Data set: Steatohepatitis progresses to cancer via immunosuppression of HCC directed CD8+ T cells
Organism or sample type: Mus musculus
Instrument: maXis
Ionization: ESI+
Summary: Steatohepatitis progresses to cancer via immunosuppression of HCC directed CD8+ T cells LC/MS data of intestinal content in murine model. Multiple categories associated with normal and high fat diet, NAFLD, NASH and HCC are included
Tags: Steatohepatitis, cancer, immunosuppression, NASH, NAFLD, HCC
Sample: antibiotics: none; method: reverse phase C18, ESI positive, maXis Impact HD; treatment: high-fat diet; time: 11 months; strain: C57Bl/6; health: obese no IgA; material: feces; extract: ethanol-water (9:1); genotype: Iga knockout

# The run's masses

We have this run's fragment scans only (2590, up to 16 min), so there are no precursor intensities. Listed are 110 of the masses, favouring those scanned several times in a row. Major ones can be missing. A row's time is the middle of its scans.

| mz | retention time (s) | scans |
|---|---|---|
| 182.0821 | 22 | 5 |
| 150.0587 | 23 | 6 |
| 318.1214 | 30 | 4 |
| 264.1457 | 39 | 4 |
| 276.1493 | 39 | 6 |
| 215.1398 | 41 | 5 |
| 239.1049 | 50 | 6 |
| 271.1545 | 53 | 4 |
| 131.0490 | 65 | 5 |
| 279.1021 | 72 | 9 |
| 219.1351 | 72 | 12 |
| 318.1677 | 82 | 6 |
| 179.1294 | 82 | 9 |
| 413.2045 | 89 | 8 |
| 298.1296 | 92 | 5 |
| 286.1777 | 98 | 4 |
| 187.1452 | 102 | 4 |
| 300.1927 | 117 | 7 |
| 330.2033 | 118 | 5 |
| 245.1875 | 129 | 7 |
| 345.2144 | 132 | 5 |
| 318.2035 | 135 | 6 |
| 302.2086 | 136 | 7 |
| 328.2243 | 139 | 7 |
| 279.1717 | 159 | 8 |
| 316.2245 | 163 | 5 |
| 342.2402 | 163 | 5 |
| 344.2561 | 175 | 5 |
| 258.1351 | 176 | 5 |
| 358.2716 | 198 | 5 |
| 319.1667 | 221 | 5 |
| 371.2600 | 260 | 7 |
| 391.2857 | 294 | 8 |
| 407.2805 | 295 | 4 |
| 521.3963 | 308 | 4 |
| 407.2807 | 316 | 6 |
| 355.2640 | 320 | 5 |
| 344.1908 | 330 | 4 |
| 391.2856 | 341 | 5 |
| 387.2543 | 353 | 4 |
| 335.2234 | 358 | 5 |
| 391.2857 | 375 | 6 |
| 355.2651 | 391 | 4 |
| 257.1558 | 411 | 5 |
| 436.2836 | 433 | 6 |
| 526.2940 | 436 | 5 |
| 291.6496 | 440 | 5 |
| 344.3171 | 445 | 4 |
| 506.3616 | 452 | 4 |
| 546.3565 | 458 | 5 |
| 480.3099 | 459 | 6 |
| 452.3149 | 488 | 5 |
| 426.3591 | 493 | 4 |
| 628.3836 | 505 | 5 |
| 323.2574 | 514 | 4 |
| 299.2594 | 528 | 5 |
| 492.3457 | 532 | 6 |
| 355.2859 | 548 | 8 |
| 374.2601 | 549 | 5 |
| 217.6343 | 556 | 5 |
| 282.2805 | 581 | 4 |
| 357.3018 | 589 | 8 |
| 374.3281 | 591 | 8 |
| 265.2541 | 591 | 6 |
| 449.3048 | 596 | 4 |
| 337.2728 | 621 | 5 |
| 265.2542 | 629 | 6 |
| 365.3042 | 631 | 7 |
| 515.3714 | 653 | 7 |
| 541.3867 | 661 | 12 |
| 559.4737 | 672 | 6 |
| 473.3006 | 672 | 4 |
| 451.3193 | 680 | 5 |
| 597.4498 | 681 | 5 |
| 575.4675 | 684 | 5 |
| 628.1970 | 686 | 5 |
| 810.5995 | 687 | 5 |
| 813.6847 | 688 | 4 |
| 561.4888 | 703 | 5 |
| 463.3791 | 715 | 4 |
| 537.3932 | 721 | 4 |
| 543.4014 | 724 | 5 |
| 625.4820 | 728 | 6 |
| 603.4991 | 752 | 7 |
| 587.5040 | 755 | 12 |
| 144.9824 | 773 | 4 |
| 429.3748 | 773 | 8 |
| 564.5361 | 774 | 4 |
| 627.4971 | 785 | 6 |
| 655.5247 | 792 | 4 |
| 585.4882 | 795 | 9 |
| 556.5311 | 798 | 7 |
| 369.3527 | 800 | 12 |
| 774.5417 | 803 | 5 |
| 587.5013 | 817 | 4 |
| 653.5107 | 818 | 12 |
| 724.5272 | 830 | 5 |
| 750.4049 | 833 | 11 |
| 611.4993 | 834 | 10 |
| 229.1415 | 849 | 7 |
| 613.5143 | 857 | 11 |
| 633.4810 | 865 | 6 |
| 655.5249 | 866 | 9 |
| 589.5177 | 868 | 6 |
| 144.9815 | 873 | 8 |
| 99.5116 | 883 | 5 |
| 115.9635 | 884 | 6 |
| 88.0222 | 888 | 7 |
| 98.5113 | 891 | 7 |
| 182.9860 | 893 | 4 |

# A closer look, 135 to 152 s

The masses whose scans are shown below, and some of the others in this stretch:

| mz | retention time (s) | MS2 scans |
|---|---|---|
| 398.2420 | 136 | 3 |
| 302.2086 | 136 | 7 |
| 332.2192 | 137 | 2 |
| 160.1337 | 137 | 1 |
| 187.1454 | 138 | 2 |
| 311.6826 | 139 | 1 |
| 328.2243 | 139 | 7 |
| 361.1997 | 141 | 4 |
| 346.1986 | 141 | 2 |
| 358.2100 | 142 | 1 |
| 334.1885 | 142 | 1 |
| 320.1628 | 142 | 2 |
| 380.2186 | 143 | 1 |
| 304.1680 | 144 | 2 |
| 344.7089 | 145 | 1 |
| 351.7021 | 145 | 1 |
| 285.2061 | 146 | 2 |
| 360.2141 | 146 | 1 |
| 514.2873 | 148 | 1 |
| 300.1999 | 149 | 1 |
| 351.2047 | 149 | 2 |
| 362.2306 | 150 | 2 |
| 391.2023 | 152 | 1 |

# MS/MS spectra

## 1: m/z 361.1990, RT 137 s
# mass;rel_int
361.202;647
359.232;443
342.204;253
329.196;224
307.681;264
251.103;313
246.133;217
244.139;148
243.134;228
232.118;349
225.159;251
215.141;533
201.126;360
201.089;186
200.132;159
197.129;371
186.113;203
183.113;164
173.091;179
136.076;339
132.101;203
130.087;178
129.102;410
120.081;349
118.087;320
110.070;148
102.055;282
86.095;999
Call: Precursor loses C6H10O4 to 215.141. By mass alone: 120.081 C8H10N+, 118.087 C5H12NO2+, 102.055 C4H8NO2+, 86.095 C5H12N+. Commonly read as 120.081 (phenylalanine immonium), 86.095 (leucine or isoleucine immonium), though other structures fit.

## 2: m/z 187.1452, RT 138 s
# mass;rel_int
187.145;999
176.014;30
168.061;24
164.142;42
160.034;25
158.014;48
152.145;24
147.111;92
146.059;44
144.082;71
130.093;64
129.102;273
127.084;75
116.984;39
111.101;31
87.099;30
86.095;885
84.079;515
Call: Best ion formula, uncertain: C9H19N2O2+. This scan alone may not settle the call. Some main peaks are unassigned, so the spectrum may be mixed.

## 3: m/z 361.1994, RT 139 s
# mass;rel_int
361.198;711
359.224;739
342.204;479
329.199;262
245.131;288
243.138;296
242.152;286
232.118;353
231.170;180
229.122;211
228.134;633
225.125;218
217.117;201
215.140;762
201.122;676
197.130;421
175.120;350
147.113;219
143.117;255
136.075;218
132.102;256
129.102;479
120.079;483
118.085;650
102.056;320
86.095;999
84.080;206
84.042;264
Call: Precursor loses C6H10O4 to 215.140. By mass alone: 118.085 C5H12NO2+, 102.056 C4H8NO2+, 84.080 C5H10N+. Commonly read as 84.080 (lysine or pipecolate immonium), though other structures fit.

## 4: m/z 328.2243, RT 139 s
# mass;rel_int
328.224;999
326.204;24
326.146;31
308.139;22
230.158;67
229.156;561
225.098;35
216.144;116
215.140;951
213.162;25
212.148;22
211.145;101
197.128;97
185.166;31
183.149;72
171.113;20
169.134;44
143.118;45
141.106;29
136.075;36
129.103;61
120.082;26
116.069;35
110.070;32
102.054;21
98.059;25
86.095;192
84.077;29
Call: Likely formula C16H29N3O4 ([M+H]+, ion C16H30N3O4+). Estimated probability 0.99.
Possible structures for C16H29N3O4 [M+H]+ (probability):
CCC(C)C(NC(=O)C1CCCN1C(=O)C(N)C(C)C)C(=O)O, p=0.24
Diprotin B, CC(C)CC(NC(=O)C1CCCN1C(=O)C(N)C(C)C)C(=O)O, p=0.17
Ile-Pro-Val, CCC(C)C(N)C(=O)N1CCCC1C(=O)NC(C(=O)O)C(C)C, p=0.07
other, p=0.52
Fragment ions:
328.224 precursor
229.156 C11H21N2O3+
215.140 C10H19N2O3+
211.145 C11H19N2O2+
197.128 C10H17N2O2+
183.149 C10H19N2O+
169.134 C9H17N2O+
143.118 C7H15N2O+
129.103 C6H13N2O+

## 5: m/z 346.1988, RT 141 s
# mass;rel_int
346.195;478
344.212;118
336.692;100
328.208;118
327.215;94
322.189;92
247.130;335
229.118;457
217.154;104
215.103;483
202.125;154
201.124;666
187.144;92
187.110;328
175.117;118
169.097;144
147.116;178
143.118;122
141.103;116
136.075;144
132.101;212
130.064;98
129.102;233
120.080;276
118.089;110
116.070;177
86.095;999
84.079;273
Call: Likely formula C15H27N3O6 ([M+H]+, ion C15H28N3O6+). Estimated probability 0.93.
Fragment ions:
346.195 precursor
247.130 C10H19N2O5+
229.118 C10H17N2O4+
217.154 C10H21N2O3+
215.103 C9H15N2O4+
201.124 C9H17N2O3+
187.144 C9H19N2O2+
169.097 C8H13N2O2+
147.116 C11H15+
143.118 C7H15N2O+
141.103 C7H13N2O+
136.075 C8H10NO+
132.101 C6H14NO2+
130.064 C9H8N+
129.102 C6H13N2O+
120.080 C8H10N+
116.070 C5H10NO2+

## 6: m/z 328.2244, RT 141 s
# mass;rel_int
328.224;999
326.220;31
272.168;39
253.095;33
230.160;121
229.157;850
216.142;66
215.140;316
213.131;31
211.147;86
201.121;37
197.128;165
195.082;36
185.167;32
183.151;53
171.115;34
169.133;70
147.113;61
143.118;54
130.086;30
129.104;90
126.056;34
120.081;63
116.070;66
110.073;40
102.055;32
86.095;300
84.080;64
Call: Likely formula C16H29N3O4 ([M+H]+, ion C16H30N3O4+). Estimated probability 0.97.
Possible structures for C16H29N3O4 [M+H]+ (probability):
CCC(C)C(NC(=O)C1CCCN1C(=O)C(N)C(C)C)C(=O)O, p=0.24
Diprotin B, CC(C)CC(NC(=O)C1CCCN1C(=O)C(N)C(C)C)C(=O)O, p=0.17
Ile-Pro-Val, CCC(C)C(N)C(=O)N1CCCC1C(=O)NC(C(=O)O)C(C)C, p=0.07
other, p=0.52
Fragment ions:
328.224 precursor
215.140 C10H19N2O3+
197.128 C10H17N2O2+
183.151 C10H19N2O+
169.133 C9H17N2O+
147.113 C6H15N2O2+
143.118 C7H15N2O+
120.081 C8H10N+
116.070 C5H10NO2+
84.080 C5H10N+

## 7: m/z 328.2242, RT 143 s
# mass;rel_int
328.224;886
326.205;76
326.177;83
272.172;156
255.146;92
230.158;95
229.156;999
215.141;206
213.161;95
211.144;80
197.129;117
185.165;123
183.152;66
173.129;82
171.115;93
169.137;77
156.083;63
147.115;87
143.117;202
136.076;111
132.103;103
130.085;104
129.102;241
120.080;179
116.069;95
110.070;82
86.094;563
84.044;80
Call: Likely formula C16H29N3O4 ([M+H]+, ion C16H30N3O4+). Estimated probability 0.94.
Possible structures for C16H29N3O4 [M+H]+ (probability):
CCC(C)C(NC(=O)C1CCCN1C(=O)C(N)C(C)C)C(=O)O, p=0.24
Diprotin B, CC(C)CC(NC(=O)C1CCCN1C(=O)C(N)C(C)C)C(=O)O, p=0.17
Ile-Pro-Val, CCC(C)C(N)C(=O)N1CCCC1C(=O)NC(C(=O)O)C(C)C, p=0.07
other, p=0.52
Fragment ions:
328.224 precursor
229.156 C11H21N2O3+
213.161 C11H21N2O2+
211.144 C11H19N2O2+
197.129 C10H17N2O2+
185.165 C10H21N2O+
173.129 C8H17N2O2+
143.117 C7H15N2O+
136.076 C8H10NO+
132.103 C6H14NO2+
130.085 C6H12NO2+
129.102 C6H13N2O+
120.080 C8H10N+
116.069 C5H10NO2+
84.044 C4H6NO+

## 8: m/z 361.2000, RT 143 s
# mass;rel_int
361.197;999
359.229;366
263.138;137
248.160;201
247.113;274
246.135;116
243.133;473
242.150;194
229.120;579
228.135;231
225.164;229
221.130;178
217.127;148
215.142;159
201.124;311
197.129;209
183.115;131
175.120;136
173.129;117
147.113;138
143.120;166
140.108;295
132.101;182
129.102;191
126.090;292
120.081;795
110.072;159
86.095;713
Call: Precursor loses C6H10O4 to 215.142. By mass alone: 140.108 C8H14NO+, 120.081 C8H10N+, 86.095 C5H12N+. Commonly read as 120.081 (phenylalanine immonium), 86.095 (leucine or isoleucine immonium), though other structures fit.

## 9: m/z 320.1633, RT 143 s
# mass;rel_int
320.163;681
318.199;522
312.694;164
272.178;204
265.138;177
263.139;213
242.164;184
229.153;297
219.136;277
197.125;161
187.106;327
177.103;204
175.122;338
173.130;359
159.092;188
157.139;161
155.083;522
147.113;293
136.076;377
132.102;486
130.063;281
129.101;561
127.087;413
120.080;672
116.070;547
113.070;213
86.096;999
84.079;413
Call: Likely formula C16H21N3O4 ([M+H]+, ion C16H22N3O4+). This scan alone may not settle the call. Estimated probability 0.84.
Possible structures for C16H21N3O4 [M+H]+ (probability):
Gly-Phe-Pro, NCC(=O)NC(Cc1ccccc1)C(=O)N1CCCC1C(=O)O, p=0.08
Gly-Pro-Phe, NCC(=O)N1CCCC1C(=O)NC(Cc1ccccc1)C(=O)O, p=0.08
other, p=0.84
Fragment ions:
320.163 precursor
263.139 C14H19N2O3+
242.164 C15H20N3+
187.106 C8H15N2O3+
177.103 C10H13N2O+
175.122 C11H15N2+
159.092 C10H11N2+
155.083 C7H11N2O2+
147.113 C6H15N2O2+
136.076 C8H10NO+
132.102 C6H14NO2+
129.101 C6H13N2O+
127.087 C6H11N2O+
120.080 C8H10N+
116.070 C5H10NO2+
113.070 C5H9N2O+
86.096 C5H12N+

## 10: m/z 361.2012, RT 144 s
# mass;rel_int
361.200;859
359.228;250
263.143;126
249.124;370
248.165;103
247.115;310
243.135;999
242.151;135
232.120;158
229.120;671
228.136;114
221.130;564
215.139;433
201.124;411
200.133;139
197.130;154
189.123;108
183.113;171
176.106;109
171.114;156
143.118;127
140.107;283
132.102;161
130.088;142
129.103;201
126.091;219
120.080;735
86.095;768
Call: By mass alone: 129.103 C6H13N2O+, 120.080 C8H10N+, 86.095 C5H12N+. Commonly read as 120.080 (phenylalanine immonium), 86.095 (leucine or isoleucine immonium), though other structures fit.

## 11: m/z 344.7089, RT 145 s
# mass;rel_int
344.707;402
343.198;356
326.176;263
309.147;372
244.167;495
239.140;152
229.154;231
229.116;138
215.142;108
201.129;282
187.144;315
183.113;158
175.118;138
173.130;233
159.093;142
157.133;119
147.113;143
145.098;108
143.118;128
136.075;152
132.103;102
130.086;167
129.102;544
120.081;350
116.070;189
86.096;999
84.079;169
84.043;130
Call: By mass alone: 132.103 C6H14NO2+, 120.081 C8H10N+, 116.070 C5H10NO2+, 86.096 C5H12N+. Commonly read as 120.081 (phenylalanine immonium), 86.096 (leucine or isoleucine immonium), though other structures fit.

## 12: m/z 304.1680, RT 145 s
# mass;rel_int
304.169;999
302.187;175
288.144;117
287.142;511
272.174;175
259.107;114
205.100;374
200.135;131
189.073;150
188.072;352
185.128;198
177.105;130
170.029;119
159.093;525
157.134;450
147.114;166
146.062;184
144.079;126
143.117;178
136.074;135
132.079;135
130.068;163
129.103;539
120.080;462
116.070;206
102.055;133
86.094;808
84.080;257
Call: Precursor loses NH3 to 287.142. By mass alone: 157.134 C8H17N2O+, 116.070 C5H10NO2+, 102.055 C4H8NO2+, 84.080 C5H10N+. Commonly read as 84.080 (lysine or pipecolate immonium), though other structures fit.

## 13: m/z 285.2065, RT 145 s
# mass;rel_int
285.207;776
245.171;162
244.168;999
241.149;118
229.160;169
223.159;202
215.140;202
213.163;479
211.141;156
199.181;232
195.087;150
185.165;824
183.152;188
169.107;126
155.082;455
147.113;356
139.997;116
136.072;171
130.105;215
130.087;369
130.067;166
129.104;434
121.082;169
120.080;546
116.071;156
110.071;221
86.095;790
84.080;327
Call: By mass alone: 84.080 C5H10N+. Commonly read as 84.080 (lysine or pipecolate immonium), though other structures fit.

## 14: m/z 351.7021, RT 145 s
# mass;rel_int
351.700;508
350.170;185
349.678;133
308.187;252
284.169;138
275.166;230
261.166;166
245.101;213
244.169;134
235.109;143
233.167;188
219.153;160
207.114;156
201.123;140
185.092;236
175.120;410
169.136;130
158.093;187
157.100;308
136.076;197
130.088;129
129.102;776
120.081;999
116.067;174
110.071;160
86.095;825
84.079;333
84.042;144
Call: By mass alone: 120.081 C8H10N+, 86.095 C5H12N+. Commonly read as 120.081 (phenylalanine immonium), 86.095 (leucine or isoleucine immonium), though other structures fit.

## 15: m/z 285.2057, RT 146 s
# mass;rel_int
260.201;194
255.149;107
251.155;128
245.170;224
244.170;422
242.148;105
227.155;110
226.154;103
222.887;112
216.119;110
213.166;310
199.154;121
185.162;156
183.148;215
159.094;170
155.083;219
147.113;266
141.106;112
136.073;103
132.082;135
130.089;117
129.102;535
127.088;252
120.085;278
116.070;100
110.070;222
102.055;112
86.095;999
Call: By mass alone: 132.082 C9H10N+.

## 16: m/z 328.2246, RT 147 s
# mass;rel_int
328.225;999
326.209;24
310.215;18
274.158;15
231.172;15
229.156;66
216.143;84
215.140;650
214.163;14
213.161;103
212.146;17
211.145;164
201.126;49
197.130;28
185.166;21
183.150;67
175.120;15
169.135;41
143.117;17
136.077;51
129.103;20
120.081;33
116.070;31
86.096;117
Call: Tentatively Ile-Pro-Val, CCC(C)C(N)C(=O)N1CCCC1C(=O)NC(C(=O)O)C(C)C or a related isomer (C16H29N3O4, [M+H]+). Estimated probability 0.51.
Possible structures for C16H29N3O4 [M+H]+ (probability):
Ile-Pro-Val, CCC(C)C(N)C(=O)N1CCCC1C(=O)NC(C(=O)O)C(C)C, p=0.14
Leu-Pro-Val, CC(C)CC(N)C(=O)N1CCCC1C(=O)NC(C(=O)O)C(C)C, p=0.06
Leu-Val-Pro, CC(C)CC(N)C(=O)NC(C(=O)N1CCCC1C(=O)O)C(C)C, p=0.03
other, p=0.77
Fragment ions:
328.225 precursor
229.156 C11H21N2O3+
215.140 C10H19N2O3+
213.161 C11H21N2O2+
211.145 C11H19N2O2+
201.126 C14H17O+
197.130 C10H17N2O2+
183.150 C10H19N2O+
136.077 C8H10NO+
120.081 C8H10N+
116.070 C5H10NO2+
86.096 C5H12N+

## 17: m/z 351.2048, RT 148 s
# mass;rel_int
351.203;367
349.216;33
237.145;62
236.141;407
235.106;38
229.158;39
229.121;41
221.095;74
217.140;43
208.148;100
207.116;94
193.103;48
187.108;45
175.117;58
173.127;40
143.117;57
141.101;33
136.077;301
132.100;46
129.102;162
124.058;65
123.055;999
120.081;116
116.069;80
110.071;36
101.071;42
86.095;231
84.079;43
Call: Best ion formula, uncertain: C17H27N4O4+. Estimated probability 0.54.
Fragment ions:
351.203 precursor
229.121 C15H17O2+
187.108 C8H15N2O3+
143.117 C7H15N2O+
129.102 C6H13N2O+
123.055 C6H7N2O+
120.081 C8H10N+
101.071 C4H9N2O+
86.095 C5H12N+

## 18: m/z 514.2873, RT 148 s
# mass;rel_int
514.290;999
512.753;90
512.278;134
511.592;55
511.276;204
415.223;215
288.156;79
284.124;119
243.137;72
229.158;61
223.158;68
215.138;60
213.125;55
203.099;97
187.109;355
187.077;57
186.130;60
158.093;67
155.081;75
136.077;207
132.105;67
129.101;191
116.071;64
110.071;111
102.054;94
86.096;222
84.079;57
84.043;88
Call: Likely formula C23H39N5O8 ([M+H]+, ion C23H40N5O8+). This scan alone may not settle the call. Estimated probability 0.87.
Fragment ions:
514.290 precursor
288.156 C12H22N3O5+
284.124 C12H18N3O5+
243.137 C16H19O2+
229.158 C16H21O+
215.138 C10H19N2O3+
187.109 C8H15N2O3+
187.077 C12H11O2+
158.093 C6H12N3O2+
136.077 C8H10NO+
116.071 C5H10NO2+
110.071 C5H8N3+
86.096 C5H12N+

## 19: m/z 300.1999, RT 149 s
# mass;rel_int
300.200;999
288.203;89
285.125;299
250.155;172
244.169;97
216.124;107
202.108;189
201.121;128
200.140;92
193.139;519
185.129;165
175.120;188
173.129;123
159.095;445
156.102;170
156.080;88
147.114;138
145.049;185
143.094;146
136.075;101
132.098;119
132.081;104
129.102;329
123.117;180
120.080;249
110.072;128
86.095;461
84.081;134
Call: By mass alone: 123.117 C9H15+, 84.081 C5H10N+. Commonly read as 84.081 (lysine or pipecolate immonium), though other structures fit.

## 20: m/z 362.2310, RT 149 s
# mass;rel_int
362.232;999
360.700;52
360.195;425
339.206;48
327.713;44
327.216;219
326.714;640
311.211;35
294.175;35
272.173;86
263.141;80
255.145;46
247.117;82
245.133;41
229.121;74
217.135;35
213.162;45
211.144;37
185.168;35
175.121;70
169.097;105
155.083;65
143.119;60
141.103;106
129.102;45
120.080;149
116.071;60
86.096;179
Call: By mass alone: 143.119 C7H15N2O+, 116.071 C5H10NO2+, 86.096 C5H12N+. Commonly read as 86.096 (leucine or isoleucine immonium), though other structures fit.

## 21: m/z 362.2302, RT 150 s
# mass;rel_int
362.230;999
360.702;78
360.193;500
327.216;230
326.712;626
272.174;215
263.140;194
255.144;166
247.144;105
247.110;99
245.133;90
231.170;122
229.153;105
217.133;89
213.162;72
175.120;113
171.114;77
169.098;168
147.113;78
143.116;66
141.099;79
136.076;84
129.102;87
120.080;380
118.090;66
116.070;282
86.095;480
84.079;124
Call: By mass alone: 116.070 C5H10NO2+, 86.095 C5H12N+. Commonly read as 86.095 (leucine or isoleucine immonium), though other structures fit.

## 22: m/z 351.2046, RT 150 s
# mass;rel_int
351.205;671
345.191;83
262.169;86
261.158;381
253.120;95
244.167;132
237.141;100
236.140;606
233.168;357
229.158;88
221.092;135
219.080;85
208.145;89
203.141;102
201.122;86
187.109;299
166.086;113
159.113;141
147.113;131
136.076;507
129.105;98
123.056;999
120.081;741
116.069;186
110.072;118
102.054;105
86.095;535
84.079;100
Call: Likely formula C17H26N4O4 ([M+H]+, ion C17H27N4O4+). This scan alone may not settle the call. Estimated probability 0.88.
Fragment ions:
351.205 precursor
236.140 C12H18N3O2+
221.092 C11H13N2O3+
208.145 C11H18N3O+
203.141 C9H19N2O3+
187.109 C8H15N2O3+
166.086 C9H12NO2+
159.113 C7H15N2O2+
147.113 C6H15N2O2+
136.076 C8H10NO+
123.056 C6H7N2O+
120.081 C8H10N+
110.072 C5H8N3+

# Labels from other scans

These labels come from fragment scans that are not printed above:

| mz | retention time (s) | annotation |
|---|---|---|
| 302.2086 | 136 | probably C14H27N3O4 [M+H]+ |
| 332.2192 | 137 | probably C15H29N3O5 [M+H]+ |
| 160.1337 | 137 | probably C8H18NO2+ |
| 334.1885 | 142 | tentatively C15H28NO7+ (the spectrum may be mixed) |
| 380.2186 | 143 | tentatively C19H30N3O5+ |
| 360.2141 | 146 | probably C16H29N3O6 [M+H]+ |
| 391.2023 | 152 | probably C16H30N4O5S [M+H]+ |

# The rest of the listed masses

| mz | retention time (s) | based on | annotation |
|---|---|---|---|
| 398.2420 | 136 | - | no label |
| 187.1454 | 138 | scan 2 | tentatively C9H19N2O2+ (the spectrum may be mixed) |
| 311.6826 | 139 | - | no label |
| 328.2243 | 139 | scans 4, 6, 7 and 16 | tentatively Ile-Pro-Val or an isomer, C16H29N3O4 [M+H]+ |
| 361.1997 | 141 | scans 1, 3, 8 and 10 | no label |
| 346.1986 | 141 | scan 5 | probably C15H27N3O6 [M+H]+ |
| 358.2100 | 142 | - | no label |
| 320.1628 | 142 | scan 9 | probably C16H21N3O4 [M+H]+ |
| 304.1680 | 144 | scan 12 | no label |
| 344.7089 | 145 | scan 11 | no label |
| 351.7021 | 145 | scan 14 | no label |
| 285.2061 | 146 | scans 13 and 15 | no label |
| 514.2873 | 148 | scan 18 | probably C23H39N5O8 [M+H]+ |
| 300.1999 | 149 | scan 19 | no label |
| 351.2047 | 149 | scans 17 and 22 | probably C17H26N4O4 [M+H]+ |
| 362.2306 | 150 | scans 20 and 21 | no label |